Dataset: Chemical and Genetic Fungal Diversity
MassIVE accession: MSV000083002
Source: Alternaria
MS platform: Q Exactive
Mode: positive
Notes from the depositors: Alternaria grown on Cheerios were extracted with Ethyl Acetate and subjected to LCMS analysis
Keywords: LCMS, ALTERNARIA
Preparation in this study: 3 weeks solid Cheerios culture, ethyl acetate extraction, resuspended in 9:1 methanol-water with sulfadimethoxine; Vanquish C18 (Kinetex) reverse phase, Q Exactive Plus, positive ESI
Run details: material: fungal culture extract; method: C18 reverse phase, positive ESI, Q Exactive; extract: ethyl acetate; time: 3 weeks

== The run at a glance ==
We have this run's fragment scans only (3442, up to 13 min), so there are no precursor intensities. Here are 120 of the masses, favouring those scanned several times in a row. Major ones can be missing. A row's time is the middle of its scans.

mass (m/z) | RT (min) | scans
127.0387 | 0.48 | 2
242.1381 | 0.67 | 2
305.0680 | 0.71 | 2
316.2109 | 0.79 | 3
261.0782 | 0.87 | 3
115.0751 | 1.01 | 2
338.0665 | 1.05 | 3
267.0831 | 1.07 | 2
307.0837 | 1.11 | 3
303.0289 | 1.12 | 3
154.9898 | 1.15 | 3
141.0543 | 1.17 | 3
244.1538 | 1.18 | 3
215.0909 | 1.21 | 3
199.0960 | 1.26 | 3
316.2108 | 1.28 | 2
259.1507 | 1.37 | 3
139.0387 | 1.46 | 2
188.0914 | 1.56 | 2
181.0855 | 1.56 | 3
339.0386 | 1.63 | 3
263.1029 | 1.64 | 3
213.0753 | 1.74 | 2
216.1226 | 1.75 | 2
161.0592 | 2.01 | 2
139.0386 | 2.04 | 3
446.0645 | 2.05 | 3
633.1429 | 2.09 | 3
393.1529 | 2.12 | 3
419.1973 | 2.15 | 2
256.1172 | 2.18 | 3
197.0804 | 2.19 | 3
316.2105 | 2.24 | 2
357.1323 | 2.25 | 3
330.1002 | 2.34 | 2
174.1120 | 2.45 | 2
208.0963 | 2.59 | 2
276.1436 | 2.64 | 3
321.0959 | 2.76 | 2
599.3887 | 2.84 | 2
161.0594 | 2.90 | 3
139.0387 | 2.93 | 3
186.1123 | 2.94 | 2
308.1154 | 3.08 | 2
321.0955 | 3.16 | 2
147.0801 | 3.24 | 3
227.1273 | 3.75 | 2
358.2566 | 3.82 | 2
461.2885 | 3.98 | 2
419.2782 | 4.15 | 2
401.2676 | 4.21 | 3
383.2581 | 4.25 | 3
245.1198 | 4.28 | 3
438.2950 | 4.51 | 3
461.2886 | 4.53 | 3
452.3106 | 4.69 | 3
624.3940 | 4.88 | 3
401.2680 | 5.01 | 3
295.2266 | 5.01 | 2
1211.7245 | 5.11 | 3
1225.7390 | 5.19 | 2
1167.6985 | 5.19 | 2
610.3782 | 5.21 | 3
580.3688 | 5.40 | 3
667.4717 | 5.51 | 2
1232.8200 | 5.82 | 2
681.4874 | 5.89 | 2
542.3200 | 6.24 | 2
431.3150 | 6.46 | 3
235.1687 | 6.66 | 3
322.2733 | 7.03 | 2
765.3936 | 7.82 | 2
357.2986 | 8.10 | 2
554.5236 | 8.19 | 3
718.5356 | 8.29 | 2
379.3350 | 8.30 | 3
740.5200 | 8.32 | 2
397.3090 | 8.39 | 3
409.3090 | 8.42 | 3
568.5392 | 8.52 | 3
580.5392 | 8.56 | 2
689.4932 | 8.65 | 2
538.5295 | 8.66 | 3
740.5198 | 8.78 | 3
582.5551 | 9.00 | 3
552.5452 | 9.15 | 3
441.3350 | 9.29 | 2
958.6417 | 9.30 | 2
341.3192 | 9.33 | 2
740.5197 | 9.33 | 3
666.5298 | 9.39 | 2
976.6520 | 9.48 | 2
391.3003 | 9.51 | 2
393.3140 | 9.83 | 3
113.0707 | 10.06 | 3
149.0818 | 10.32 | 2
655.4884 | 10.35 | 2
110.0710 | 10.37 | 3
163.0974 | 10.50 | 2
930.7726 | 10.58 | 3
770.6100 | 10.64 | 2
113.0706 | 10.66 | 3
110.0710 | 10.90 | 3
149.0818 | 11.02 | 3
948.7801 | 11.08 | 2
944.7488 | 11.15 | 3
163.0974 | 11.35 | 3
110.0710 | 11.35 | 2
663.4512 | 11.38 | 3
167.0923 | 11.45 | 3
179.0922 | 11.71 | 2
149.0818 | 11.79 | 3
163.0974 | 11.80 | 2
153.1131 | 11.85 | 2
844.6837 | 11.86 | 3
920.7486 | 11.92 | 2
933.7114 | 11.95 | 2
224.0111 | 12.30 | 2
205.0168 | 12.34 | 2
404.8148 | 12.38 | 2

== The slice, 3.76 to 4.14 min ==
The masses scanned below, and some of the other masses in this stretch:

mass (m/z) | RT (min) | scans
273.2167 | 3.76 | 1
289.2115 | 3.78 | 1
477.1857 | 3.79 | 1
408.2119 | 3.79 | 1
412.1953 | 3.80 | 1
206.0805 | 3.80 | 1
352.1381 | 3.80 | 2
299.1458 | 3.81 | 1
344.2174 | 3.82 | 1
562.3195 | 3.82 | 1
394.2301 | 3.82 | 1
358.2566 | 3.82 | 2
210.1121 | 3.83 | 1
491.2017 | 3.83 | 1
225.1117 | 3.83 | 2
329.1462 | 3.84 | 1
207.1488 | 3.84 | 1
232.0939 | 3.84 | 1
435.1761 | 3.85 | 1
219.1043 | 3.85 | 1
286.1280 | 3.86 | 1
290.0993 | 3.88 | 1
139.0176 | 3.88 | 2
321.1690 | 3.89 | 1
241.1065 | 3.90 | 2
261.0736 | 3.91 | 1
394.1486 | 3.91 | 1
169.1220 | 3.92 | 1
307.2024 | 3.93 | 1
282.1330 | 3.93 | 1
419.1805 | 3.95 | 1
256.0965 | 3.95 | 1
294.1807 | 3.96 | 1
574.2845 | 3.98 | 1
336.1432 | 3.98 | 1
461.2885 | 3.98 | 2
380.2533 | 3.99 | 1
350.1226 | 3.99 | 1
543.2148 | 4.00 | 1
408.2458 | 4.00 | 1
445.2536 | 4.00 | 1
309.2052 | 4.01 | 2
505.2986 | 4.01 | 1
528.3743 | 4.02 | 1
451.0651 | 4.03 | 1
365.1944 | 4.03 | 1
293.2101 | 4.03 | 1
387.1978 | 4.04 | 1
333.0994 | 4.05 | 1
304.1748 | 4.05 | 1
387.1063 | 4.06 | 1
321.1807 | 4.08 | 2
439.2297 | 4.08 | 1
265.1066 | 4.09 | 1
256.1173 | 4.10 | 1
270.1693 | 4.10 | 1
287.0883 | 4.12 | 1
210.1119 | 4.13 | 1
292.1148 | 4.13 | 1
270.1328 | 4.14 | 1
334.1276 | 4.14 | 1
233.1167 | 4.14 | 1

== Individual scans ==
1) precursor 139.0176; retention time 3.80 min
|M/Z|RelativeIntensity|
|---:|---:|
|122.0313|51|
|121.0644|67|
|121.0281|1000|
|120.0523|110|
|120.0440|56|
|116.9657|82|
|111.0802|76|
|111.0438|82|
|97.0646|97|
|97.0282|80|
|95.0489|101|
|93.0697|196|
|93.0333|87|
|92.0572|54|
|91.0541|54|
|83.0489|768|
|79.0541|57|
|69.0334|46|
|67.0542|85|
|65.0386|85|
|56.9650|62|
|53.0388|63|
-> Reads as calcium adduct ion (CaC4H7N2O+). A better scan would help confirm this.

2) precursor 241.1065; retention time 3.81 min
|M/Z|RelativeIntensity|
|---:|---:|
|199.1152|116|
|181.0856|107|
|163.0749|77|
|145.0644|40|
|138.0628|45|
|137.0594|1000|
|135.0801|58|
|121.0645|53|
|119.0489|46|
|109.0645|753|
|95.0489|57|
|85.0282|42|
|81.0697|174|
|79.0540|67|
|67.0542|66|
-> C12H17O5+; most likely C12H16O5 as [M+H]+. No structure assigned.
Fragment ions:
  67.0542: C5H7+ (C7H10O5 lost)
  79.0540: C6H7+ (C6H10O5 lost)
  81.0697: C6H9+ (C6H8O5 lost)
  85.0282: C4H5O2+ (C8H12O3 lost)
  95.0489: C6H7O+ (C6H10O4 lost)
  109.0645: C7H9O+ (C5H8O4 lost)
  119.0489: C8H7O+ (C4H10O4 lost)
  121.0645: C8H9O+ (C4H8O4 lost)
  135.0801: C9H11O+ (C3H6O4 lost)
  137.0594: C8H9O2+ (C4H8O3 lost)
  145.0644: C10H9O+
  163.0749: C10H11O2+ (C2H6O3 lost)
  181.0856: C10H13O3+ (C2H4O2 lost)

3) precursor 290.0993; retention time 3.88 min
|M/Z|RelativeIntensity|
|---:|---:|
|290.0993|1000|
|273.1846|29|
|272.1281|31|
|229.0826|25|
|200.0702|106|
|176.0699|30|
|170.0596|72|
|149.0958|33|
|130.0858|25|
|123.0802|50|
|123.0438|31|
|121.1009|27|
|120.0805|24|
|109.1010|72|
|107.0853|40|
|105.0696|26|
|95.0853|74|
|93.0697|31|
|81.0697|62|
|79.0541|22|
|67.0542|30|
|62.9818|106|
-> Tentative composition C13H17NNaO5+. A better scan would help confirm this.
Fragment ions:
  67.0542: C5H7+
  79.0541: C6H7+
  81.0697: C6H9+
  93.0697: C7H9+ (C6H8NNaO5 lost)
  95.0853: C7H11+ (C6H6NNaO5 lost)
  105.0696: C8H9+ (C5H8NNaO5 lost)
  107.0853: C8H11+ (C5H6NNaO5 lost)
  109.1010: C8H13+ (C5H4NNaO5 lost)
  120.0805: C8H10N+ (C5H7NaO5 lost)
  123.0438: C7H7O2+ (C6H10NNaO3 lost)
  123.0802: C8H11O+ (C5H6NNaO4 lost)
  130.0858: C6H12NO2+ (C7H5NaO3 lost)
  149.0958: C10H13O+ (C3H4NNaO4 lost)
  170.0596: C11H8NO+
  176.0699: C10H10NO2+ (C3H7NaO3 lost)
  200.0702: C12H10NO2+
  229.0826: C12H14NaO3+ (CH3NO2 lost)
  290.0993: precursor

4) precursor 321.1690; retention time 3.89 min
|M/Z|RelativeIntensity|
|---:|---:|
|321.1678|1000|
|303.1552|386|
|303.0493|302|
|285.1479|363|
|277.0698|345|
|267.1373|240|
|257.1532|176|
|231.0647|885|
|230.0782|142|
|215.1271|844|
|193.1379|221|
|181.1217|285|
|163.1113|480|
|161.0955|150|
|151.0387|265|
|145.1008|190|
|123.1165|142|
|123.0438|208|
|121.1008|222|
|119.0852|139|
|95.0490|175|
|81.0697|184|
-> C18H25O5+; most likely C18H24O5 as [M+H]+. No structure assigned.
Fragment ions:
  81.0697: C6H9+
  95.0490: C6H7O+
  119.0852: C9H11+
  123.0438: C7H7O2+ (C11H18O3 lost)
  123.1165: C9H15+ (C9H10O5 lost)
  145.1008: C11H13+ (C7H12O5 lost)
  151.0387: C8H7O3+ (C10H18O2 lost)
  161.0955: C11H13O+ (C7H12O4 lost)
  163.1113: C11H15O+ (C7H10O4 lost)
  181.1217: C11H17O2+ (C7H8O3 lost)
  215.1271: C11H19O4+ (C7H6O lost)
  257.1532: C17H21O2+ (CH2O2 + H2O lost)
  267.1373: C18H19O2+ (3 H2O lost)
  285.1479: C18H21O3+ (2 H2O lost)
  321.1678: precursor

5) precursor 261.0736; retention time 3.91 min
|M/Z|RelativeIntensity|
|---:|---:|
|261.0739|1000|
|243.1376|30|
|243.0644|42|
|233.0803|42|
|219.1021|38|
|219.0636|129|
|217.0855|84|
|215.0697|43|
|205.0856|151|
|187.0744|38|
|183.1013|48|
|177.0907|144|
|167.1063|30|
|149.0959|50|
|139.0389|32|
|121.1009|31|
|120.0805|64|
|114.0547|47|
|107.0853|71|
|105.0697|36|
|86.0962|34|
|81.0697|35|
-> Losses from the precursor: C2H2O to 219.0636, C2H2O3 to 187.0744. Small ions: 149.0959 C10H13O+, 139.0389 C7H7O3+, 114.0547 C5H8NO2+, 107.0853 C8H11+, 105.0697 C8H9+, 86.0962 C5H12N+, 81.0697 C6H9+. Often a marker: 86.0962 (leucine or isoleucine immonium); isomers are possible.

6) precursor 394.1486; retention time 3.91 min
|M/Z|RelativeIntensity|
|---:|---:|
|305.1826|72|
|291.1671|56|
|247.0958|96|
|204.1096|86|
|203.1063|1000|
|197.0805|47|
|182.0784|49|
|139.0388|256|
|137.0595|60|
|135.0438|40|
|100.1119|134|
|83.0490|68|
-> Tentative composition C19H24NO8+.
Fragment ions:
  83.0490: C5H7O+
  135.0438: C8H7O2+
  137.0595: C8H9O2+
  139.0388: C7H7O3+
  197.0805: C10H13O4+ (C9H11NO4 lost)
  203.1063: C13H15O2+ (C6H9NO6 lost)
  247.0958: C14H15O4+ (C5H9NO4 lost)

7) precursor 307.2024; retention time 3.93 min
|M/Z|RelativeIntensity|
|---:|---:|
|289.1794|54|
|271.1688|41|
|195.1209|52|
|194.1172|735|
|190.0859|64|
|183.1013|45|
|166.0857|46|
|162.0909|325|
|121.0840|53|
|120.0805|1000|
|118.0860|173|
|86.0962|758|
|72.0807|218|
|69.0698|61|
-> Small ions: 120.0805 C8H10N+, 118.0860 C5H12NO2+, 86.0962 C5H12N+, 72.0807 C4H10N+, 69.0698 C5H9+. Often a marker: 120.0805 (phenylalanine immonium), 86.0962 (leucine or isoleucine immonium); isomers are possible.

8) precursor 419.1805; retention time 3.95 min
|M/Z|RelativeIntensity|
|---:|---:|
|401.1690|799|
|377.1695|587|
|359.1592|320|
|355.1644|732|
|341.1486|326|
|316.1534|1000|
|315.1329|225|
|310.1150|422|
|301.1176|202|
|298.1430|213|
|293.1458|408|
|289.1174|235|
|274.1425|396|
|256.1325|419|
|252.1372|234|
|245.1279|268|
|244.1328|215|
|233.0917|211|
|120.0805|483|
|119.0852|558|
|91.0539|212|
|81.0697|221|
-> Losses from the precursor: H2O to 401.1690, C2H2O to 377.1695, C2H4O2 to 359.1592, CH2O2 + H2O to 355.1644. Candidate ion formulas, none certain: C21H27N2O7+, score 0.90. The first would be C21H26N2O7 as [M+H]+. Assuming C21H27N2O7+: peaks explained: 401.1690 C21H25N2O6+, 377.1695 C19H25N2O6+, 359.1592 C19H23N2O5+, 355.1644 C20H23N2O4+, 341.1486 C19H21N2O4+, 316.1534 C18H22NO4+, 315.1329 C17H19N2O4+, 301.1176 C16H17N2O4+, 298.1430 C18H20NO3+, 289.1174 C15H17N2O4+, 274.1425 C16H20NO3+, 256.1325 C16H18NO2+, 252.1372 C17H18NO+, 245.1279 C14H17N2O2+, 244.1328 C15H18NO2+, 233.0917 C12H13N2O3+, 120.0805 C8H10N+, 119.0852 C9H11+, 91.0539 C7H7+, 81.0697 C6H9+.

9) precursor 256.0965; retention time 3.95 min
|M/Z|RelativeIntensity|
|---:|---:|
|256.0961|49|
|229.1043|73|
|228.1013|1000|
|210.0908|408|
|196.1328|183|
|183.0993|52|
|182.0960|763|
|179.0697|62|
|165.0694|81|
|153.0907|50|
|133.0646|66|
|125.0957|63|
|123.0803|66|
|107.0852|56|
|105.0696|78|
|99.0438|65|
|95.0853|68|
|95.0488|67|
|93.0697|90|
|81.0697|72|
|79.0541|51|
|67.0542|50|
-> Composition C15H14NO3+; not identified further.
Fragment ions:
  67.0542: C5H7+ (C10H7NO3 lost)
  79.0541: C6H7+ (C9H7NO3 lost)
  81.0697: C6H9+ (C9H5NO3 lost)
  93.0697: C7H9+ (C8H5NO3 lost)
  95.0488: C6H7O+ (C9H7NO2 lost)
  99.0438: C5H7O2+ (C10H7NO lost)
  105.0696: C8H9+ (C7H5NO3 lost)
  133.0646: C9H9O+ (C6H5NO2 lost)
  165.0694: C13H9+ (C2H5NO3 lost)
  179.0697: C10H11O3+ (C5H3N lost)
  182.0960: C13H12N+ (C2H2O3 lost)
  210.0908: C14H12NO+ (CH2O2 lost)
  228.1013: C14H14NO2+ (CO lost)
  256.0961: precursor

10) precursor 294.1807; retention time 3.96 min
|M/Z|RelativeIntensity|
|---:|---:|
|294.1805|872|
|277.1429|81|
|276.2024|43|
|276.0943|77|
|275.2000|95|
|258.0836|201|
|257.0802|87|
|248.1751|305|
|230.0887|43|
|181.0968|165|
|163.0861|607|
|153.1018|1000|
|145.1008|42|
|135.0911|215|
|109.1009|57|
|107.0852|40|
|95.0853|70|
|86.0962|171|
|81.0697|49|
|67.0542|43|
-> C15H24N3O3+; most likely C15H23N3O3 as [M+H]+. No structure assigned.
Fragment ions:
  67.0542: C5H7+
  81.0697: C6H9+
  86.0962: C5H12N+
  95.0853: C7H11+ (C8H13N3O3 lost)
  107.0852: C8H11+ (C7H13N3O3 lost)
  109.1009: C8H13+ (C7H11N3O3 lost)
  135.0911: C8H11N2+ (C7H13NO3 lost)
  145.1008: C11H13+ (C4H11N3O3 lost)
  153.1018: C8H13N2O+ (C7H11NO2 lost)
  163.0861: C9H11N2O+ (C6H13NO2 lost)
  181.0968: C9H13N2O2+ (C6H11NO lost)
  248.1751: C14H22N3O+ (CH2O2 lost)
  294.1805: precursor

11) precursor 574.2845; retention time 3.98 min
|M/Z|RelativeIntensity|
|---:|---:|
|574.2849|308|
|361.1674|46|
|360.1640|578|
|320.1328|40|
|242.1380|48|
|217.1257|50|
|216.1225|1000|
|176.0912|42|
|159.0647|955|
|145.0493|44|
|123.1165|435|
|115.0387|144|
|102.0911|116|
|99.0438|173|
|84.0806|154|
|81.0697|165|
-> Tentative composition C27H44NO12+.
Fragment ions:
  81.0697: C6H9+
  84.0806: C5H10N+
  99.0438: C5H7O2+
  102.0911: C5H12NO+
  115.0387: C5H7O3+
  123.1165: C9H15+
  145.0493: C6H9O4+
  159.0647: C7H11O4+
  176.0912: C7H14NO4+
  216.1225: C10H18NO4+
  242.1380: C12H20NO4+
  320.1328: C13H22NO8+
  360.1640: C16H26NO8+
  574.2849: precursor

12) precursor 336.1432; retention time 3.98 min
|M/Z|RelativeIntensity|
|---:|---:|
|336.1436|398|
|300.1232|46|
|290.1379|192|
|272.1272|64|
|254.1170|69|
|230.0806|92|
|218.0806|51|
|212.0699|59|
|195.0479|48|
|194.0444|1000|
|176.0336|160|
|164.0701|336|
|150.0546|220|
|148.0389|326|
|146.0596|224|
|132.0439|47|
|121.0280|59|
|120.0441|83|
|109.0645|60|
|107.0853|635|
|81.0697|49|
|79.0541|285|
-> C17H22NO6+; most likely C17H21NO6 as [M+H]+. No structure assigned. Likely class: Carboxylic acids and derivatives.
Fragment ions:
  79.0541: C6H7+
  81.0697: C6H9+
  107.0853: C8H11+
  109.0645: C7H9O+
  120.0441: C7H6NO+
  121.0280: C7H5O2+
  132.0439: C8H6NO+
  146.0596: C9H8NO+ (C8H14O5 lost)
  148.0389: C8H6NO2+ (C9H16O4 lost)
  150.0546: C8H8NO2+ (C9H14O4 lost)
  164.0701: C9H10NO2+ (C8H12O4 lost)
  176.0336: C9H6NO3+ (C8H16O3 lost)
  194.0444: C9H8NO4+ (C8H14O2 lost)
  218.0806: C12H12NO3+ (C5H10O3 lost)
  230.0806: C13H12NO3+ (C4H10O3 lost)
  254.1170: C16H16NO2+
  272.1272: C16H18NO3+ (CH2O2 + H2O lost)
  290.1379: C16H20NO4+ (CH2O2 lost)
  300.1232: C17H18NO4+ (2 H2O lost)
  336.1436: precursor

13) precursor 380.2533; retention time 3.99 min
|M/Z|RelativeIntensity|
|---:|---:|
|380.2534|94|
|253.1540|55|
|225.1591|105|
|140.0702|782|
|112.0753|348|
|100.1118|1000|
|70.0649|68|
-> Composition C20H34N3O4+; not identified further.
Fragment ions:
  70.0649: C4H8N+
  100.1118: C6H14N+
  112.0753: C6H10NO+
  140.0702: C7H10NO2+
  225.1591: C12H21N2O2+ (C8H13NO2 lost)
  253.1540: C13H21N2O3+ (C7H13NO lost)
  380.2534: precursor

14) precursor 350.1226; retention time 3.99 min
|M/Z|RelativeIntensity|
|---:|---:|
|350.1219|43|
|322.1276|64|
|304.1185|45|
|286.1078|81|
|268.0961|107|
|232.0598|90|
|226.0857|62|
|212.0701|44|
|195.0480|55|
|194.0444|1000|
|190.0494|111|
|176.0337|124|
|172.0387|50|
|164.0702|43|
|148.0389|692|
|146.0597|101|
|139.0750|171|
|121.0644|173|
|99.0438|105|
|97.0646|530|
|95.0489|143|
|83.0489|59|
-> C17H20NO7+; most likely C17H19NO7 as [M+H]+. No structure assigned.
Fragment ions:
  83.0489: C5H7O+
  95.0489: C6H7O+
  97.0646: C6H9O+
  99.0438: C5H7O2+
  121.0644: C8H9O+
  139.0750: C8H11O2+
  146.0597: C9H8NO+
  148.0389: C8H6NO2+
  164.0702: C9H10NO2+ (C8H10O5 lost)
  172.0387: C10H6NO2+ (C7H14O5 lost)
  176.0337: C9H6NO3+ (C8H14O4 lost)
  190.0494: C10H8NO3+ (C7H12O4 lost)
  194.0444: C9H8NO4+ (C8H12O3 lost)
  212.0701: C13H10NO2+ (C4H10O5 lost)
  226.0857: C14H12NO2+ (C3H8O5 lost)
  232.0598: C12H10NO4+ (C5H10O3 lost)
  268.0961: C16H14NO3+
  322.1276: C16H20NO6+ (CO lost)
  350.1219: precursor

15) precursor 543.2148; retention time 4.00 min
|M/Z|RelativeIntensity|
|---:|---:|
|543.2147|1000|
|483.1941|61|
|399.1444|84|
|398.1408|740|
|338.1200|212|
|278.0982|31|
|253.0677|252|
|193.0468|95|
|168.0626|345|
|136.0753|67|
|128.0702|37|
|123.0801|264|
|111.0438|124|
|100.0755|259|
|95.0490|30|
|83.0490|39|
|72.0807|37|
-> C22H36N2NaO12+; most likely C22H36N2O12 as [M+Na]+. No structure assigned. Another ion of the same compound would help confirm this.
Fragment ions:
  72.0807: C4H10N+
  83.0490: C5H7O+
  95.0490: C6H7O+
  100.0755: C5H10NO+
  111.0438: C6H7O2+
  123.0801: C8H11O+
  128.0702: C6H10NO2+
  136.0753: C8H10NO+
  168.0626: C6H11NNaO3+
  193.0468: C8H10NaO4+
  253.0677: C10H14NaO6+
  338.1200: C14H21NNaO7+
  398.1408: C16H25NNaO9+ (C6H11NO3 lost)
  483.1941: C20H32N2NaO10+ (C2H4O2 lost)
  543.2147: precursor

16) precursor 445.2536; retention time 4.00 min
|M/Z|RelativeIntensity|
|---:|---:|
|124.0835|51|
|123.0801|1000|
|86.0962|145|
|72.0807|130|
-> Candidate ion formulas, none certain: C21H37N2O8+, score 0.81; C22H41N2O3S2+, score 0.11. The first would be C21H36N2O8 as [M+H]+. Assuming C21H37N2O8+: assigned ions: 123.0801 C8H11O+, 86.0962 C5H12N+, 72.0807 C4H10N+.

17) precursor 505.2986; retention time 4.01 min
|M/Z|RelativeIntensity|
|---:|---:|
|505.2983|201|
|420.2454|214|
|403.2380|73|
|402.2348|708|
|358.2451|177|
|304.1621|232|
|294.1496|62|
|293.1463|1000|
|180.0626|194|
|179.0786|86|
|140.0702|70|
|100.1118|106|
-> C24H42N4NaO6+; most likely C24H42N4O6 as [M+Na]+. No structure assigned.
Fragment ions:
  100.1118: C6H14N+
  140.0702: C7H10NO2+
  179.0786: C7H12N2NaO2+
  180.0626: C7H11NNaO3+
  293.1463: C13H22N2NaO4+
  304.1621: C14H23N3NaO3+
  358.2451: C19H33N3NaO2+ (C5H9NO4 lost)
  402.2348: C20H33N3NaO4+ (C4H9NO2 lost)
  420.2454: C20H35N3NaO5+ (C4H7NO lost)
  505.2983: precursor
Chance of each structure for C24H42N4O6 [M+Na]+:
  CCC(C)C(NC(=O)C1CCCN1C(C)=O)C(=O)N(C)C(C(=O)N(C)C(C)C(=O)O)C(C)CC (in silico) (0.13)
  none of these (0.87)

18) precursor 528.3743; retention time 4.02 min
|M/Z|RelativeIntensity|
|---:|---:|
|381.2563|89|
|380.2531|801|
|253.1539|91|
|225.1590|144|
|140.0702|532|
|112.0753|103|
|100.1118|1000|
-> Tentative composition C26H50N5O6+.
Fragment ions:
  100.1118: C6H14N+
  112.0753: C6H10NO+
  140.0702: C7H10NO2+
  225.1590: C12H21N2O2+
  253.1539: C13H21N2O3+
  380.2531: C20H34N3O4+ (C6H16N2O2 lost)

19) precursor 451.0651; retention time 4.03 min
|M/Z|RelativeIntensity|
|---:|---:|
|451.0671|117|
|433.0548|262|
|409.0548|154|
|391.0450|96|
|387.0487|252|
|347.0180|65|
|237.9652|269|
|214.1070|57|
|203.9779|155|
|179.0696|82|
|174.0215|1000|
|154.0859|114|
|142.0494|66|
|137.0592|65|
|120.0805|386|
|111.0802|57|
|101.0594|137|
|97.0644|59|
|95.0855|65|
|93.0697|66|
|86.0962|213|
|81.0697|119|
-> Losses from the precursor: H2O to 433.0548, C2H2O to 409.0548, CH2O2 + H2O to 387.0487. Small ions: 154.0859 C8H12NO2+, 142.0494 C6H8NO3+, 120.0805 C8H10N+, 111.0802 C7H11O+, 101.0594 C5H9O2+, 97.0644 C6H9O+, 95.0855 C7H11+, 93.0697 C7H9+, 86.0962 C5H12N+, 81.0697 C6H9+. Often a marker: 120.0805 (phenylalanine immonium), 86.0962 (leucine or isoleucine immonium); isomers are possible.

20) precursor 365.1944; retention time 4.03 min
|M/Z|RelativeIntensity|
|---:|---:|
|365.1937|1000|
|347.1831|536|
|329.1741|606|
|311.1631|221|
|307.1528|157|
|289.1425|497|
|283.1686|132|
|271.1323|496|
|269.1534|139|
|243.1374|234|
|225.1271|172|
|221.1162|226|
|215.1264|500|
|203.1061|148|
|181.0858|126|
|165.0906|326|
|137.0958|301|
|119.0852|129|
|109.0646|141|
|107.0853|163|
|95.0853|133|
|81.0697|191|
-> Tentative composition C20H29O6+.
Fragment ions:
  81.0697: C6H9+
  95.0853: C7H11+
  107.0853: C8H11+
  109.0646: C7H9O+
  119.0852: C9H11+
  137.0958: C9H13O+
  165.0906: C10H13O2+
  181.0858: C10H13O3+ (C10H16O3 lost)
  203.1061: C13H15O2+ (C7H14O4 lost)
  215.1264: C11H19O4+ (C9H10O2 lost)
  221.1162: C13H17O3+ (C7H12O3 lost)
  243.1374: C16H19O2+ (C4H10O4 lost)
  269.1534: C18H21O2+
  271.1323: C17H19O3+
  283.1686: C19H23O2+
  289.1425: C17H21O4+ (C3H8O2 lost)
  307.1528: C17H23O5+ (C3H6O lost)
  311.1631: C20H23O3+ (3 H2O lost)
  329.1741: C20H25O4+ (2 H2O lost)
  365.1937: precursor

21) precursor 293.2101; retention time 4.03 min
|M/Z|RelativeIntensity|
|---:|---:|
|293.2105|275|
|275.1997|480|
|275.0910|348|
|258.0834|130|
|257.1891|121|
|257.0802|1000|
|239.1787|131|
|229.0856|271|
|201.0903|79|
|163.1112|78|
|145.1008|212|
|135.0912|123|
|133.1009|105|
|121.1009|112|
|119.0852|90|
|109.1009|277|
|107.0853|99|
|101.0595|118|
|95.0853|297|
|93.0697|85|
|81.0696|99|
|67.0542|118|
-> Composition C18H29O3+; not identified further.
Fragment ions:
  67.0542: C5H7+
  81.0696: C6H9+
  93.0697: C7H9+
  95.0853: C7H11+ (C11H18O3 lost)
  101.0595: C5H9O2+ (C13H20O lost)
  107.0853: C8H11+ (C10H18O3 lost)
  109.1009: C8H13+ (C10H16O3 lost)
  119.0852: C9H11+ (C9H18O3 lost)
  133.1009: C10H13+ (C8H16O3 lost)
  145.1008: C11H13+ (C7H16O3 lost)
  163.1112: C11H15O+ (C7H14O2 lost)
  239.1787: C18H23+ (3 H2O lost)
  257.1891: C18H25O+ (2 H2O lost)
  275.1997: C18H27O2+ (H2O lost)
  293.2105: precursor

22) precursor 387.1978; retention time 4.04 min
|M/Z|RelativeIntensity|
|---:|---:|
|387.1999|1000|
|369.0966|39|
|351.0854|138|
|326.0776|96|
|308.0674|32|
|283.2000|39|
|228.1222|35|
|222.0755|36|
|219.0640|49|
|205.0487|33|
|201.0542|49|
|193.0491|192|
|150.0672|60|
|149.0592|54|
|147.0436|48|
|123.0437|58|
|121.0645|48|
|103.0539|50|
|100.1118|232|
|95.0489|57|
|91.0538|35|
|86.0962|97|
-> Small ions: 123.0437 C7H7O2+, 121.0645 C8H9O+, 103.0539 C8H7+, 100.1118 C6H14N+, 95.0489 C6H7O+, 91.0538 C7H7+, 86.0962 C5H12N+. Often a marker: 91.0538 (benzyl or tropylium); isomers are possible.

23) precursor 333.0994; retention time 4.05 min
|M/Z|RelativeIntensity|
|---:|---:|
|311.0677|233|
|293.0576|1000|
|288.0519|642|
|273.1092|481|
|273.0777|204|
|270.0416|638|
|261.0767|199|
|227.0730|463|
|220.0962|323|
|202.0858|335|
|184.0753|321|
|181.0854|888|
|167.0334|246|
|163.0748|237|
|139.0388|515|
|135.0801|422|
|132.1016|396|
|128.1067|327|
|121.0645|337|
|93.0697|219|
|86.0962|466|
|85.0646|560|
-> Reads as calcium adduct ion (CaC17H20NO2Na+).

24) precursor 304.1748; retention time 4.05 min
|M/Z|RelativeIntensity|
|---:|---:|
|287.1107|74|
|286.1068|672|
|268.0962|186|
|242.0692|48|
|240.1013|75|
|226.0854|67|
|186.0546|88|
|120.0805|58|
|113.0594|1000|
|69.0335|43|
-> C14H26NO6+; most likely C14H22O6 as [M+NH4]+. No structure assigned.
Fragment ions:
  69.0335: C4H5O+
  113.0594: C6H9O2+ (C8H17NO4 lost)
Chance of each structure for C14H22O6 [M+NH4]+:
  C=C(C)C(=O)OCCOCCOCCOC(=O)C(=C)C (0.48)
  none of these (0.52)

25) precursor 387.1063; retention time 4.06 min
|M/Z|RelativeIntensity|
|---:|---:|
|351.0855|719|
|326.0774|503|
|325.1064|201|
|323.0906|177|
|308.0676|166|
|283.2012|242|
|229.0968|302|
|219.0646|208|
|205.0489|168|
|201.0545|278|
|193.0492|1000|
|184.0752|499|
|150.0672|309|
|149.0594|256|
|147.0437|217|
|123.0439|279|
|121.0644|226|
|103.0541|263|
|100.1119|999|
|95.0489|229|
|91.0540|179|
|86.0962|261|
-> Losses from the precursor: 2 H2O to 351.0855, CH2O2 + H2O to 323.0906. Small ions: 123.0439 C7H7O2+, 121.0644 C8H9O+, 103.0541 C8H7+, 100.1119 C6H14N+, 95.0489 C6H7O+, 91.0540 C7H7+, 86.0962 C5H12N+. Often a marker: 91.0540 (benzyl or tropylium); isomers are possible.

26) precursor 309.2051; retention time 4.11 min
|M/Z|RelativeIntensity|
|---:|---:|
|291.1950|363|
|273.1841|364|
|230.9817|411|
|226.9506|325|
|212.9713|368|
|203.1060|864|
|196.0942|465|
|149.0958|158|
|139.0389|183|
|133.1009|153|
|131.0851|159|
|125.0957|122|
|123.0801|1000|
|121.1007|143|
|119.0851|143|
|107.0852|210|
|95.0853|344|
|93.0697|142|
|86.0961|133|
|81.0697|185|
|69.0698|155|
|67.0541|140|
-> Losses from the precursor: H2O to 291.1950, 2 H2O to 273.1841. Small ions: 149.0958 C10H13O+, 139.0389 C7H7O3+, 133.1009 C10H13+, 131.0851 C10H11+, 125.0957 C8H13O+, 123.0801 C8H11O+, 119.0851 C9H11+, 107.0852 C8H11+, 95.0853 C7H11+, 93.0697 C7H9+, 86.0961 C5H12N+, 81.0697 C6H9+, 69.0698 C5H9+, 67.0541 C5H7+.

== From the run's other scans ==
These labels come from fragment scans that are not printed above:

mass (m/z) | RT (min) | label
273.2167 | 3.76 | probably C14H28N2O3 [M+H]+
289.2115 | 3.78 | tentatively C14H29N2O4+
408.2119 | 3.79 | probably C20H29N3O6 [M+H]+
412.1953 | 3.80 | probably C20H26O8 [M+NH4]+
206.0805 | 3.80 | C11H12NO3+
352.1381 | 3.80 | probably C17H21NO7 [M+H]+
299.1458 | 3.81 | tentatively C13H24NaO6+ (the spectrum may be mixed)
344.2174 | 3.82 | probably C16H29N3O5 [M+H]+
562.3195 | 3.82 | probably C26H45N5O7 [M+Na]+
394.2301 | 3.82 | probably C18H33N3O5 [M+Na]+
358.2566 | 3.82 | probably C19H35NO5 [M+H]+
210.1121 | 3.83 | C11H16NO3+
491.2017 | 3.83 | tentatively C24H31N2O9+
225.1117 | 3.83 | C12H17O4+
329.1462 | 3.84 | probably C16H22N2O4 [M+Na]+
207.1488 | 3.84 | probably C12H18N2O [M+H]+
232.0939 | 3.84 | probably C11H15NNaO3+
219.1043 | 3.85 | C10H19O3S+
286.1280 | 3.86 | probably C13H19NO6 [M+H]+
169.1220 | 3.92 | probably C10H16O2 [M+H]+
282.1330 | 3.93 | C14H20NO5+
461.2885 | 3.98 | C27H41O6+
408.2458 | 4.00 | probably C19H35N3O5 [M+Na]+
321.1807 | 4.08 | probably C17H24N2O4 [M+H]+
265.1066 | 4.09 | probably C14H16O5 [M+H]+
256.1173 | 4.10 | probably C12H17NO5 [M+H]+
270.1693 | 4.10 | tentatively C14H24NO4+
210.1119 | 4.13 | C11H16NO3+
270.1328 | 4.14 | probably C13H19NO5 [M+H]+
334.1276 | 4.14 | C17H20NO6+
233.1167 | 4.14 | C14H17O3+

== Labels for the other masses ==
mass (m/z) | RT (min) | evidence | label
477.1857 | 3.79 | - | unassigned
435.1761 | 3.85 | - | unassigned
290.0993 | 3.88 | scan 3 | tentatively C13H17NNaO5+
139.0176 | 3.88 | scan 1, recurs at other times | probably a calcium adduct ion (perhaps background, or a peak's tail)
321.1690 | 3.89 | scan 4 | probably C18H24O5 [M+H]+
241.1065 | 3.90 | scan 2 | probably C12H16O5 [M+H]+
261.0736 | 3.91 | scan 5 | unassigned
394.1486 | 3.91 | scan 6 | tentatively C19H24NO8+
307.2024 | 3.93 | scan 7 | unassigned
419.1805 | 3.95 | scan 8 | unassigned
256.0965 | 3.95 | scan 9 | C15H14NO3+
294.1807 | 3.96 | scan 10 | probably C15H23N3O3 [M+H]+
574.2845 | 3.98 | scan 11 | tentatively C27H44NO12+
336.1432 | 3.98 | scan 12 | probably C17H21NO6 [M+H]+
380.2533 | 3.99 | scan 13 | C20H34N3O4+
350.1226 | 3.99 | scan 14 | probably C17H19NO7 [M+H]+
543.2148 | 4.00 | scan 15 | probably C22H36N2O12 [M+Na]+
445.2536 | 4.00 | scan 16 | unassigned
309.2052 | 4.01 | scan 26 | unassigned
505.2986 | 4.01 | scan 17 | probably C24H42N4O6 [M+Na]+
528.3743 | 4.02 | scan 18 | tentatively C26H50N5O6+
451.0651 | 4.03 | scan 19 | unassigned
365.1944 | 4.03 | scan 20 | tentatively C20H29O6+
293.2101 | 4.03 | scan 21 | C18H29O3+
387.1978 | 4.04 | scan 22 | unassigned
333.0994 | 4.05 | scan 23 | probably a calcium adduct ion
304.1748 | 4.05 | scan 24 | probably C14H22O6 [M+NH4]+
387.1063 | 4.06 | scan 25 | unassigned
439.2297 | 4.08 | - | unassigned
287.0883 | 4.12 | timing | probably [M+Na]+ of the molecule that gives 265.1066 (C14H16O5)
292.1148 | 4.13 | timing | probably [M+Na]+ of the molecule that gives 270.1328 (C13H19NO5)

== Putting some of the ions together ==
- At 4.09 min, 2 masses probably come from one molecule, C14H16O5: 265.1066 [M+H]+ and 287.0883 [M+Na]+.
- At 4.14 min, 2 masses probably come from one molecule, C13H19NO5: 270.1328 [M+H]+ and 292.1148 [M+Na]+.